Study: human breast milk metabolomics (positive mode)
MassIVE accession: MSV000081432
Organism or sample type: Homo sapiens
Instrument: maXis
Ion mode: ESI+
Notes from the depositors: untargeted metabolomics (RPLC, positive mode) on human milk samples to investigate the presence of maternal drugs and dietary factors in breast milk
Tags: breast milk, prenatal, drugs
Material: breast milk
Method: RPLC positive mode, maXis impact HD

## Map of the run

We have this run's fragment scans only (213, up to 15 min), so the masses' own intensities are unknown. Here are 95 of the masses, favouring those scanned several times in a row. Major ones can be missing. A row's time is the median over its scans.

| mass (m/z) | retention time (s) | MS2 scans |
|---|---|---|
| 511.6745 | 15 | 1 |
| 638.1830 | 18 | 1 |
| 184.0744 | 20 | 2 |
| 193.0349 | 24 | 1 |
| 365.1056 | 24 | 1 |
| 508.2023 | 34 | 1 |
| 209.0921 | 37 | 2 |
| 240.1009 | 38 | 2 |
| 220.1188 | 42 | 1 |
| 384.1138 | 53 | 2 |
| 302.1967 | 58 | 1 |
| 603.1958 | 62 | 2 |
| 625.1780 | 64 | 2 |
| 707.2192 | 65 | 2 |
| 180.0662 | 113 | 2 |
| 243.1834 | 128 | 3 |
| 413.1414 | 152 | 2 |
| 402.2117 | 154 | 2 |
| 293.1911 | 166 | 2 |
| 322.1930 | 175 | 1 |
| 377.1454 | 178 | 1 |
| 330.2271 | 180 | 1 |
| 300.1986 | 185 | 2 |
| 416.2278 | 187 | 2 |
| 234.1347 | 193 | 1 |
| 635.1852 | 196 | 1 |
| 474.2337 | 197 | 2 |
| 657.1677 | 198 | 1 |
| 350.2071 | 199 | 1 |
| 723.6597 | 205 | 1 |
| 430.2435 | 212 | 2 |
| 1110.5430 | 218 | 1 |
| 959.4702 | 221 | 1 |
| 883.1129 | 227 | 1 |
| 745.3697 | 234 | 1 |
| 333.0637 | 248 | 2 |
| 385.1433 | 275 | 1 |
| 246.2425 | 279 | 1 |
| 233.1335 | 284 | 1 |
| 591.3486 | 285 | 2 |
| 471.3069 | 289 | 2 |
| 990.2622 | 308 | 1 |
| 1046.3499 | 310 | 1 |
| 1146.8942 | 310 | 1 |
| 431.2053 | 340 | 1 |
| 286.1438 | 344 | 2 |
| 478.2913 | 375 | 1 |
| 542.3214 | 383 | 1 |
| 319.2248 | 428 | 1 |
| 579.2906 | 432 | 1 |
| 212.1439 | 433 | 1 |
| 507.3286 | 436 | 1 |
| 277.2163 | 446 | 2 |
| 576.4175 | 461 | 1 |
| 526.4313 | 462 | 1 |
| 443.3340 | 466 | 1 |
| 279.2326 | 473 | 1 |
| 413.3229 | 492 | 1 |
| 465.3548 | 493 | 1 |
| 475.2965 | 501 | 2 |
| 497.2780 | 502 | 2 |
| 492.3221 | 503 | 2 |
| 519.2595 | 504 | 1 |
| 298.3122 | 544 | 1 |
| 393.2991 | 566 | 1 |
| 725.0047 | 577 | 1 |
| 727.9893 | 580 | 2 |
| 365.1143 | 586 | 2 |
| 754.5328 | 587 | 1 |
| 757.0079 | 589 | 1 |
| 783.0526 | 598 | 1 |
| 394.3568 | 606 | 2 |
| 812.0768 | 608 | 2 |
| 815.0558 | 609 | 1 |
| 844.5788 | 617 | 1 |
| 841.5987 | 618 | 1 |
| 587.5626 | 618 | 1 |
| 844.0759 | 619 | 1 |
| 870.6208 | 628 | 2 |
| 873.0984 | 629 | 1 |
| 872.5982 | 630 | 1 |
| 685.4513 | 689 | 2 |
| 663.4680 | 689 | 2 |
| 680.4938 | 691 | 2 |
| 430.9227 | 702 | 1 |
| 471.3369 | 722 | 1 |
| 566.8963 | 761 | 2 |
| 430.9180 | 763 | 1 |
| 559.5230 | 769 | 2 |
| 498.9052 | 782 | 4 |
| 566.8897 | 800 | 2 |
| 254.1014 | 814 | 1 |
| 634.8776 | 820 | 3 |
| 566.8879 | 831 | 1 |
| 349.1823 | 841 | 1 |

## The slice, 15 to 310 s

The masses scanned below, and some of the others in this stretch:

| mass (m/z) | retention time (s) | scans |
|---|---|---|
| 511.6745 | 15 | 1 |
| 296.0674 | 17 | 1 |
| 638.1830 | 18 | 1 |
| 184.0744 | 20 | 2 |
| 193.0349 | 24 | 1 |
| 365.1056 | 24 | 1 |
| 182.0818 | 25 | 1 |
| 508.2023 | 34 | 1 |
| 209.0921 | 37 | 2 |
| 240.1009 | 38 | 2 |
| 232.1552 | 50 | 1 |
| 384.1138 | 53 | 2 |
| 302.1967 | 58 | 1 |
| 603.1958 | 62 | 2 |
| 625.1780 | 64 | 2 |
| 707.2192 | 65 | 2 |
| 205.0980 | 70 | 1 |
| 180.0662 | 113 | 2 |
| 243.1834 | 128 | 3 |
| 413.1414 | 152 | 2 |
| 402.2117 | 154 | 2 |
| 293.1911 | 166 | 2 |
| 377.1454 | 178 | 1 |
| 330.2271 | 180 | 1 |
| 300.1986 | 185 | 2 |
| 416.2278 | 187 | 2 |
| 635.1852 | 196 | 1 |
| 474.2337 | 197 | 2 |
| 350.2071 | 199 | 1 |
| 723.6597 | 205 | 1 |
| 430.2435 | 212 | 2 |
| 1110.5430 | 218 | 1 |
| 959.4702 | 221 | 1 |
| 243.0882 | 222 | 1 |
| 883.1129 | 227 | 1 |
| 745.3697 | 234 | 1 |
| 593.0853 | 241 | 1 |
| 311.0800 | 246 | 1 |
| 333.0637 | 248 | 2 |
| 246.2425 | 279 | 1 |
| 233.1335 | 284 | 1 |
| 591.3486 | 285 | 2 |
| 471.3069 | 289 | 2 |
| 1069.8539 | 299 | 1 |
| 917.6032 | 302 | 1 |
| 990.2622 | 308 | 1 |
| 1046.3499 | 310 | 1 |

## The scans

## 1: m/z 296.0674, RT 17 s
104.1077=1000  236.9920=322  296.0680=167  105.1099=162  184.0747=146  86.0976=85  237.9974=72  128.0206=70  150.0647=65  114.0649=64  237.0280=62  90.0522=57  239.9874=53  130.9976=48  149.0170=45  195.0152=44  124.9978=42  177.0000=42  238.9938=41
[M+K]+ of C8H20NO6P: Glycero-3-phosphocholine, C[N+](C)(C)CCOP(=O)([O-])OCC(O)CO.
Structure candidates for C8H20NO6P [M+K]+, most likely first: Glycero-3-phosphocholine, C[N+](C)(C)CCOP(=O)([O-])OCC(O)CO, p=0.91; none of these, p=0.09
Peak formulas, by exact mass: 86.0976 C5H12N+; 104.1077 C5H14NO+ choline; 236.9920 C5H11KO6P+ (*CCOP(=O)([O-])OCC(O)CO); 237.0280 C6H15KO5P+ (loss of C2H5NO); 296.0680 C8H20KNO6P+ precursor

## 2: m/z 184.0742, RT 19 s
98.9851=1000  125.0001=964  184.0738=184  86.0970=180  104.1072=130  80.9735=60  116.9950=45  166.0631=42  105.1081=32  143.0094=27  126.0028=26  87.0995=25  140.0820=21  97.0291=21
Formula C5H14NO4P, ion [M+H]+. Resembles Phosphocholine (C[N+](C)(C)CCOP(=O)([O-])O) but not peak for peak; possibly an isomer.
Peak formulas, by exact mass: 80.9735 H2O3P+ (loss of C5H13NO); 86.0970 C5H12N+ (loss of H3PO4); 98.9851 H4O4P+ (loss of C5H11N); 104.1072 C5H14NO+ (loss of HPO3); 125.0001 C2H6O4P+ (loss of C3H9N); 166.0631 C5H13NO3P+ (loss of H2O); 184.0738 C5H15NO4P+ precursor

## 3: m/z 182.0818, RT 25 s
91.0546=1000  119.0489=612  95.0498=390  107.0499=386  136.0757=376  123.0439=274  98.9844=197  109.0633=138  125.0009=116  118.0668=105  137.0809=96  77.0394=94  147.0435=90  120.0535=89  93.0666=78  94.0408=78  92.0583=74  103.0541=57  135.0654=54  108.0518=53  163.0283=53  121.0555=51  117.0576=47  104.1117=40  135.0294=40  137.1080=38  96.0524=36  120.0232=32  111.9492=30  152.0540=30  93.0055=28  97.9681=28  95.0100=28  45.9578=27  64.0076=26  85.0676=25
Formula C9H11NO3, ion [M+H]+. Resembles Tyrosine (NC(Cc1ccc(O)cc1)C(=O)O) but not peak for peak; possibly an isomer.
Peak formulas, by exact mass: 77.0394 C6H5+ (loss of C3H7NO3); 91.0546 C7H7+ (loss of C2H5NO3); 95.0498 C6H7O+ (loss of C3H5NO2); 107.0499 C7H7O+ (loss of C2H5NO2); 119.0489 C8H7O+ (loss of CH5NO2); 123.0439 C7H7O2+ (loss of C2H5NO); 136.0757 C8H10NO+ (loss of CH2O2); 147.0435 C9H7O2+ (loss of H2O + NH3)

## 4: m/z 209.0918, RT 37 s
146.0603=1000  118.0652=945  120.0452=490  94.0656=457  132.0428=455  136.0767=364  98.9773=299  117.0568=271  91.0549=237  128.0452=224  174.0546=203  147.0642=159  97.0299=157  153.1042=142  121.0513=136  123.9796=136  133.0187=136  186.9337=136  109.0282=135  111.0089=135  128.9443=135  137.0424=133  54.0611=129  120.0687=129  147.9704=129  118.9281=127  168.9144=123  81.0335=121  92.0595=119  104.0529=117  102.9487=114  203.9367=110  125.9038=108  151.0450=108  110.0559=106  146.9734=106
Likely formula C10H12N2O3 ([M+H]+, ion C10H13N2O3+).
Structure candidates for C10H12N2O3 [M+H]+, most likely first: Kynurenine, Nc1ccccc1C(=O)CC(N)C(=O)O, p=0.38; none of these, p=0.62
Peak formulas, by exact mass: 81.0335 C5H5O+ (loss of C5H8N2O2); 91.0549 C7H7+ (loss of C3H6N2O3); 94.0656 C6H8N+ (loss of C4H5NO3); 97.0299 C5H5O2+ (loss of C5H8N2O); 109.0282 C6H5O2+ (loss of C4H8N2O); 111.0089 C5H3O3+ (loss of C5H10N2); 118.0652 C8H8N+ (loss of C2H5NO3); 120.0452 C7H6NO+ (loss of C3H7NO2); 136.0767 C8H10NO+ (loss of C2H3NO2); 146.0603 C9H8NO+ (loss of CH5NO2); 153.1042 C8H13N2O+ (loss of C2O2); 174.0546 C10H8NO2+ (loss of H2O + NH3)

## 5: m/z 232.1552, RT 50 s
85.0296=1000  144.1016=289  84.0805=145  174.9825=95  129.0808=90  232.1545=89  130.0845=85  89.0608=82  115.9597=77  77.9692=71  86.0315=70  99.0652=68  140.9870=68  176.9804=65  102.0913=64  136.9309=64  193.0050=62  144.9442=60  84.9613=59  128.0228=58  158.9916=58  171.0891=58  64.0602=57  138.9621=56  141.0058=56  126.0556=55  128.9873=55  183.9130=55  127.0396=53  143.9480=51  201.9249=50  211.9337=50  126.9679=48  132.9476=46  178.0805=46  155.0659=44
Composition C11H22NO4+; not identified further.
Peak formulas, by exact mass: 84.0805 C5H10N+ (loss of C6H12O4); 85.0296 C4H5O2+ (loss of C7H17NO2); 89.0608 C4H9O2+ (loss of C7H13NO2); 102.0913 C5H12NO+ (loss of C6H10O3); 126.0556 C6H8NO2+; 127.0396 C6H7O3+; 144.1016 C7H14NO2+ (loss of C4H8O2); 232.1545 C11H22NO4+ precursor

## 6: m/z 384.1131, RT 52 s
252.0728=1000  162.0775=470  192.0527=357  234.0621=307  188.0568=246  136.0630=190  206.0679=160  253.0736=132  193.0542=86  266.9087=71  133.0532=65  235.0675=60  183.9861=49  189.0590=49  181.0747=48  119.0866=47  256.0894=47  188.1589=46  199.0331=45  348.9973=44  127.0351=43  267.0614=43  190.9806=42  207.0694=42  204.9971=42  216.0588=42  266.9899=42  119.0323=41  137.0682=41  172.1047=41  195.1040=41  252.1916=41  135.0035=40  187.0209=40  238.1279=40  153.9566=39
Level 3: C14H17N5O8 | [M+H]+ | S-N6-succinyladenosine or isomer | O=C(O)CC(Nc1ncnc2c1ncn2C1OC(CO)C(O)C1O)C(=O)O.
Peak formulas, by exact mass: 136.0630 C5H6N5+; 252.0728 C9H10N5O4+ (loss of C5H8O4)

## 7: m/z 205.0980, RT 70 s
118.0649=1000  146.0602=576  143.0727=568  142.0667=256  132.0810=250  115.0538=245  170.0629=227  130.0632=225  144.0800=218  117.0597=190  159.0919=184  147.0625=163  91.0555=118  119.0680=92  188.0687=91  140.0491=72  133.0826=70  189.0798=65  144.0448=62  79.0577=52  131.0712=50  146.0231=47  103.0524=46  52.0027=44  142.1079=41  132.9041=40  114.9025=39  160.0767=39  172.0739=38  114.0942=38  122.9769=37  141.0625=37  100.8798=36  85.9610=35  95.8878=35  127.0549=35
Tentative: Tryptophan (C11H12N2O2, [M+H]+), NC(Cc1c[nH]c2ccccc12)C(=O)O, or a close isomer.
Peak formulas, by exact mass: 91.0555 C7H7+ (loss of C4H6N2O2); 115.0538 C9H7+ (loss of C2H6N2O2); 118.0649 C8H8N+ (loss of C3H5NO2); 127.0549 C10H7+ (loss of CH6N2O2); 132.0810 C9H10N+ (loss of C2H3NO2); 142.0667 C10H8N+ (loss of CH5NO2); 144.0800 C10H10N+ (loss of CH3NO2); 146.0602 C9H8NO+ (loss of C2H5NO); 159.0919 C10H11N2+ (loss of CH2O2)

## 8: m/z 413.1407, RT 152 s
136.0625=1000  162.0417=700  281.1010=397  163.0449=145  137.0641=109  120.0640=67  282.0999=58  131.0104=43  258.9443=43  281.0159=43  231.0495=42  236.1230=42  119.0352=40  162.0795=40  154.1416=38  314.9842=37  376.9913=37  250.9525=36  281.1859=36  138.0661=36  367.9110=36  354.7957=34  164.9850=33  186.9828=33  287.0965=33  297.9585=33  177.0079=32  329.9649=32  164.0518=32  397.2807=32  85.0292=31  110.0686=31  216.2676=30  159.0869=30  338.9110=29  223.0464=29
Tentative: N6-Threonylcarbamoyladenosine (C15H20N6O8, [M+H]+), C1(O)C(CO)OC(n2cnc3c(NC(=O)NC(C(=O)O)C(C)O)ncnc32)C1O, or a close isomer.
Peak formulas, by exact mass: 85.0292 C4H5O2+; 136.0625 C5H6N5+; 281.1010 C10H13N6O4+ (loss of C5H8O4)

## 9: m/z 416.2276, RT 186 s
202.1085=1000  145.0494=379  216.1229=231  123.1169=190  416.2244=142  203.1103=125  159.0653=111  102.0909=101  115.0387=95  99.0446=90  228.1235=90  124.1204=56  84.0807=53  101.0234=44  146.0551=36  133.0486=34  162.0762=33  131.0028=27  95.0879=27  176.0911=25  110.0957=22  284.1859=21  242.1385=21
Likely formula C20H33NO8 ([M+H]+, ion C20H34NO8+).
Structure candidates for C20H33NO8 [M+H]+, most likely first: COC(=O)CCC(=O)OC1CC(C)(C)N(CCOC(=O)CCC(=O)O)C(C)(C)C1 (in silico), p=0.21; none of these, p=0.79
Peak formulas, by exact mass: 84.0807 C5H10N+; 99.0446 C5H7O2+; 101.0234 C4H5O3+; 102.0909 C5H12NO+; 115.0387 C5H7O3+; 123.1169 C9H15+; 145.0494 C6H9O4+; 159.0653 C7H11O4+; 202.1085 C9H16NO4+; 216.1229 C10H18NO4+; 228.1235 C11H18NO4+ (loss of C9H16O4); 416.2244 C20H34NO8+ precursor

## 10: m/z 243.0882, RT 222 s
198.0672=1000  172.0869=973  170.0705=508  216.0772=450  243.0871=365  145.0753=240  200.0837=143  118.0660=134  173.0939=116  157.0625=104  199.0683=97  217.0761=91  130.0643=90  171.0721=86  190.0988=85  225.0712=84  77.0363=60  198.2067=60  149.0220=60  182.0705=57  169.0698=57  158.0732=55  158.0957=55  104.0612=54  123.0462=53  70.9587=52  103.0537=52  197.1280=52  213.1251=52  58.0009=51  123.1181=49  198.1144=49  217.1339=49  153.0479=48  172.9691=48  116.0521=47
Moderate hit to lumichrome, Cc1cc2nc3nc(O)nc(O)c3nc2cc1C; C12H10N4O2 as [M+H]+. The formula is firmer than the structure.
Peak formulas, by exact mass: 103.0537 C8H7+ (loss of C4H4N4O2); 118.0660 C8H8N+ (loss of C4H3N3O2); 130.0643 C9H8N+ (loss of C3H3N3O2); 145.0753 C9H9N2+ (loss of C3H2N2O2); 170.0705 C10H8N3+ (loss of C2H3NO2); 172.0869 C10H10N3+ (loss of C2HNO2); 182.0705 C11H8N3+ (loss of CH3NO2); 198.0672 C11H8N3O+ (loss of CH3NO); 200.0837 C11H10N3O+ (loss of HNCO); 216.0772 C11H10N3O2+ (loss of HCN); 243.0871 C12H11N4O2+ precursor

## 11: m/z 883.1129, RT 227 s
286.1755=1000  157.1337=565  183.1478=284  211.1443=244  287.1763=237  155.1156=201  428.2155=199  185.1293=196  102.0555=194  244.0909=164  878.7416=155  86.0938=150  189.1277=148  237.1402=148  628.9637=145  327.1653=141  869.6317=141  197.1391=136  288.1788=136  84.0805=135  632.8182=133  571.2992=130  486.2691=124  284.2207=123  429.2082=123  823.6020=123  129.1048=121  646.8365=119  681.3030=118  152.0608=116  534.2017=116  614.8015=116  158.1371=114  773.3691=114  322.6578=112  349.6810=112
Small ions: 102.0555 C4H8NO2+, 84.0805 C5H10N+.

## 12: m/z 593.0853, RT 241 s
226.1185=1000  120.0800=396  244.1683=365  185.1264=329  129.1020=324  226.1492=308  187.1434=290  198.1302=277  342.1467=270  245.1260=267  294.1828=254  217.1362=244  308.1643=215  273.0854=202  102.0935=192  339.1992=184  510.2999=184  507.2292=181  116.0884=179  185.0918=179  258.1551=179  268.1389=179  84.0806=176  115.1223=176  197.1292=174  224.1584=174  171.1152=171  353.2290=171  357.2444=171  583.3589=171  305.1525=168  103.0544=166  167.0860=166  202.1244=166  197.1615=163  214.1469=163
Small ions: 115.1223 C6H15N2+, 84.0806 C5H10N+.

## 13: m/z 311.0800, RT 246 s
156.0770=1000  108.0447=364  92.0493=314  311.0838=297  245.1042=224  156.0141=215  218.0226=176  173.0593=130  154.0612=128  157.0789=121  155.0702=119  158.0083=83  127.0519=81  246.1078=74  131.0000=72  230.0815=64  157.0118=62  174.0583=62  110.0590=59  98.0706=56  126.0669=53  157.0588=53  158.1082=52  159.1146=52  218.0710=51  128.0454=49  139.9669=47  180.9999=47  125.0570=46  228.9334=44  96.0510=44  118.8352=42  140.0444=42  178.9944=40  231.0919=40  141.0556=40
[M+H]+ of C12H14N4O4S, probably Sulfadimethoxine, COc1cc(NS(=O)(=O)c2ccc(N)cc2)nc(OC)n1.
Structure candidates for C12H14N4O4S [M+H]+, most likely first: Sulfadimethoxine, COc1cc(NS(=O)(=O)c2ccc(N)cc2)nc(OC)n1, p=0.76; sulphamoprine, COc1cc(OC)nc(NS(=O)(=O)c2ccc(N)cc2)n1, p=0.09; Sulfadoxine, COc1ncnc(NS(=O)(=O)c2ccc(N)cc2)c1OC, p=0.05; none of these, p=0.10
Peak formulas, by exact mass: 92.0493 C6H6N+ (*c1ccc(N)cc1); 98.0706 C4H8N3+; 108.0447 C6H6NO+; 125.0570 C2H9N2O4+ (loss of C10H6N2S); 126.0669 C5H8N3O+ (loss of C7H7NO3S); 127.0519 C5H7N2O2+ (loss of C7H8N2O2S); 128.0454 C4H6N3O2+ (loss of C8H9NO2S); 140.0444 C5H6N3O2+ (loss of C7H9NO2S); 154.0612 C6H8N3O2+ (*Nc1cc(OC)nc(OC)n1); 155.0702 C8H11O3+ (loss of C4H4N4OS); 156.0770 C6H10N3O2+ (*Nc1cc(OC)nc(OC)n1); 174.0583 C7H12NO2S+ (loss of C5H3N3O2); 218.0226 C6H8N3O4S+ (*S(=O)(=O)Nc1cc(OC)nc(OC)n1); 245.1042 C12H13N4O2+ (loss of H2O2S); 311.0838 C12H15N4O4S+ precursor

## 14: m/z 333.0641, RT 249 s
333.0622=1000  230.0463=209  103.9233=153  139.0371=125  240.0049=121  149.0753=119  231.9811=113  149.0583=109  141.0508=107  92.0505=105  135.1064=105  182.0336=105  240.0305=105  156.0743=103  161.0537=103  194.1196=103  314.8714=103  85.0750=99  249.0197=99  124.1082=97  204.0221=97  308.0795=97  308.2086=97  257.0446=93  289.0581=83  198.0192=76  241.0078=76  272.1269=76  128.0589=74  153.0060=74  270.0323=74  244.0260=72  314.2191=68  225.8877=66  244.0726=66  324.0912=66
Elutes with scan 13, and together they fit one molecule, C12H14N4O4S, as [M+H]+ there and [M+Na]+ here. The ion is then C12H14N4NaO4S+.

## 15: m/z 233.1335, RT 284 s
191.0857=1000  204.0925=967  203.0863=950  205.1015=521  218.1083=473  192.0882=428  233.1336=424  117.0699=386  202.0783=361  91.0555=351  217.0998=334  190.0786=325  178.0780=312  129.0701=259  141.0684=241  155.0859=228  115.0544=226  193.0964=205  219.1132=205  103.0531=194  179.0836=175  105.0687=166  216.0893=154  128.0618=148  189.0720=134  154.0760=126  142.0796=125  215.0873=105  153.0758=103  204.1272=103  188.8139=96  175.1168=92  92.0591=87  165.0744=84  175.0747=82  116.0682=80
Composition C18H17+; not identified further. Likely class: Dibenzocycloheptenes.
Peak formulas, by exact mass: 91.0555 C7H7+ (loss of C11H10); 103.0531 C8H7+ (loss of C10H10); 105.0687 C8H9+ (loss of C10H8); 115.0544 C9H7+ (loss of C9H10); 117.0699 C9H9+ (loss of C9H8); 129.0701 C10H9+ (loss of C8H8); 155.0859 C12H11+ (loss of C6H6); 189.0720 C15H9+ (loss of C3H8); 191.0857 C15H11+ (loss of C3H6); 203.0863 C16H11+ (loss of C2H6); 205.1015 C16H13+ (loss of C2H4); 217.0998 C17H13+ (loss of CH4); 233.1336 C18H17+ precursor

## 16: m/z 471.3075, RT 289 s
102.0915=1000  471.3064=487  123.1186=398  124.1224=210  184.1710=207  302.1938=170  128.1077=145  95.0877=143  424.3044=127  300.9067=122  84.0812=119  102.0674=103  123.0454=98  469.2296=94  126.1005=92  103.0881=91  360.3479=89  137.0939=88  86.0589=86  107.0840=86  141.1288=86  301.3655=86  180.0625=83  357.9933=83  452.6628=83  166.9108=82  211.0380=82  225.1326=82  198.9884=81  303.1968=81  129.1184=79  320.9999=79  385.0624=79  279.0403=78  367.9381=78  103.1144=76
Likely formula C24H42N2O7 ([M+H]+, ion C24H43N2O7+). This scan alone may not settle the call.
Peak formulas, by exact mass: 84.0812 C5H10N+; 86.0589 C4H8NO+; 102.0915 C5H12NO+; 103.0881 C4H11N2O+; 123.0454 C7H7O2+; 123.1186 C9H15+; 128.1077 C7H14NO+; 137.0939 C4H13N2O3+; 141.1288 C9H17O+; 184.1710 C11H22NO+; 211.0380 C13H7O3+; 225.1326 C9H21O6+; 302.1938 C15H28NO5+ (loss of C9H15NO2); 471.3064 C24H43N2O7+ precursor

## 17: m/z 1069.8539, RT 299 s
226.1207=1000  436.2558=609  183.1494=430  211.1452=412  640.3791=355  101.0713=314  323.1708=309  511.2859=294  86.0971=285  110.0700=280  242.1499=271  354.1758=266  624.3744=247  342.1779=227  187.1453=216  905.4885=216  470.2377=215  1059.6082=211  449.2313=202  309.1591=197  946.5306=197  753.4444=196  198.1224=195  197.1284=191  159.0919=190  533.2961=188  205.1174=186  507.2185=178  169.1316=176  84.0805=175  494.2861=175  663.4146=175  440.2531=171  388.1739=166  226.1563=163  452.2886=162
Small ions: 101.0713 C4H9N2O+, 86.0971 C5H12N+, 84.0805 C5H10N+.

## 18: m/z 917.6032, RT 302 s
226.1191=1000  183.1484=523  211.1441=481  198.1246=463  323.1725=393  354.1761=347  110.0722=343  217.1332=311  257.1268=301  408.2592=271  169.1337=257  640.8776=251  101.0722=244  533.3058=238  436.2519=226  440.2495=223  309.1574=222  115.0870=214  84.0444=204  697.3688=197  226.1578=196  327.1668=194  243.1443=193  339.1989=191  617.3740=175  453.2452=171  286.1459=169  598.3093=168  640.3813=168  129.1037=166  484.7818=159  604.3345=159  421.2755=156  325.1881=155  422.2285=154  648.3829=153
Small ions: 115.0870 C5H11N2O+, 101.0722 C4H9N2O+.

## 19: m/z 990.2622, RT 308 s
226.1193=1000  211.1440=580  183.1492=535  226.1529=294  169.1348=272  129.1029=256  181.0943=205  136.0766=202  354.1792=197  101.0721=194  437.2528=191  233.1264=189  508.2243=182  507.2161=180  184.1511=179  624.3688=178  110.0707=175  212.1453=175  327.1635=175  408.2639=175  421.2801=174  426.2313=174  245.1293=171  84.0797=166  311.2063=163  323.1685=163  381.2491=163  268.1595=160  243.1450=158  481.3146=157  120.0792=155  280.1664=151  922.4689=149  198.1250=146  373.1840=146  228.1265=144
Small ions: 101.0721 C4H9N2O+, 84.0797 C5H10N+.

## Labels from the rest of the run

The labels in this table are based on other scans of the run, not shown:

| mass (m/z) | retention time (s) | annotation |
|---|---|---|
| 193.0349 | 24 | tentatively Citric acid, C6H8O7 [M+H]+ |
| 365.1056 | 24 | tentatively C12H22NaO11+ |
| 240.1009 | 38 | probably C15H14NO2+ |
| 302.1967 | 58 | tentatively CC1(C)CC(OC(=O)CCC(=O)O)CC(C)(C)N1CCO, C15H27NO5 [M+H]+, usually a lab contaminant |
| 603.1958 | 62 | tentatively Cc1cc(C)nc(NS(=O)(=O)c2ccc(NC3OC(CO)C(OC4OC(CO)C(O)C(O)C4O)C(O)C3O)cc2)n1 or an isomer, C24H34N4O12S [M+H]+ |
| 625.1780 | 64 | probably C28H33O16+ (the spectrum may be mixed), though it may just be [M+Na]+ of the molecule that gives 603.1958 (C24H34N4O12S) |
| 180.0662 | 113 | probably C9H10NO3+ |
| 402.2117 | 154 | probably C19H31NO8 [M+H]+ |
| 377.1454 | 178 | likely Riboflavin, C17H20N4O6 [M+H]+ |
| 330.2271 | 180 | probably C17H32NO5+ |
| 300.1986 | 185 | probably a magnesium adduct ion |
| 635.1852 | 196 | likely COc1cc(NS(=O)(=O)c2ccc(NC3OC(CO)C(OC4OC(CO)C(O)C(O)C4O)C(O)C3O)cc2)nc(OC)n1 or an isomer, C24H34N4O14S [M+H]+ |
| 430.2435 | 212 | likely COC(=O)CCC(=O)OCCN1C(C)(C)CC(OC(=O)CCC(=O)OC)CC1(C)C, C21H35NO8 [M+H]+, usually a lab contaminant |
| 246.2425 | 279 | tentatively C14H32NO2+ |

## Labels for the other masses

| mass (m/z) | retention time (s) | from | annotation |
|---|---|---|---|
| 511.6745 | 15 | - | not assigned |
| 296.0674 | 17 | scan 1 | Glycero-3-phosphocholine, C8H20NO6P [M+K]+ |
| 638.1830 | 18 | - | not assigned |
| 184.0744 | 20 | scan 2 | tentatively Phosphocholine or an isomer, C5H14NO4P [M+H]+ |
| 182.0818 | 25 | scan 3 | tentatively Tyrosine or an isomer, C9H11NO3 [M+H]+ |
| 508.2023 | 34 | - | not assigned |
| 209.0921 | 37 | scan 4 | probably C10H12N2O3 [M+H]+ |
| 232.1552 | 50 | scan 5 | C11H22NO4+ |
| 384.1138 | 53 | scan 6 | tentatively S-N6-succinyladenosine or an isomer, C14H17N5O8 [M+H]+ |
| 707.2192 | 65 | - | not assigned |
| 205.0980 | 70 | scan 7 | tentatively Tryptophan or an isomer, C11H12N2O2 [M+H]+ |
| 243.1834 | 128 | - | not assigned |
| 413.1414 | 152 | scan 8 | tentatively N6-Threonylcarbamoyladenosine or an isomer, C15H20N6O8 [M+H]+ |
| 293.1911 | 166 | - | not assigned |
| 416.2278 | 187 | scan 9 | probably C20H33NO8 [M+H]+ |
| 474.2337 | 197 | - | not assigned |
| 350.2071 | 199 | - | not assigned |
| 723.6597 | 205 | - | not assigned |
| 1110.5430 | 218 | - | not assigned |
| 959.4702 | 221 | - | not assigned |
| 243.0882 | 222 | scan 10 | tentatively lumichrome or an isomer, C12H10N4O2 [M+H]+ |
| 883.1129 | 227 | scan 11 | not assigned |
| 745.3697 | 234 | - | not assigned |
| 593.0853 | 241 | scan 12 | not assigned |
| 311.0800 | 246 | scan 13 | likely Sulfadimethoxine, C12H14N4O4S [M+H]+, often an added standard |
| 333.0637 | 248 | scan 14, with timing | probably [M+Na]+ of the molecule that gives 311.0800 (likely Sulfadimethoxine), often an added standard |
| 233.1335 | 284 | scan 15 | C18H17+ |
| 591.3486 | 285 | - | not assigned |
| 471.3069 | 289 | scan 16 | probably C24H42N2O7 [M+H]+ |
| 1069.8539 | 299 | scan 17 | not assigned |
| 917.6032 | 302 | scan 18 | not assigned |
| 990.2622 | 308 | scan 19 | not assigned |
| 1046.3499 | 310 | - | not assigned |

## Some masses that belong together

- At 246 s, 2 masses probably come from one molecule, likely Sulfadimethoxine (C12H14N4O4S), often an added standard: 311.0800 [M+H]+ and 333.0637 [M+Na]+.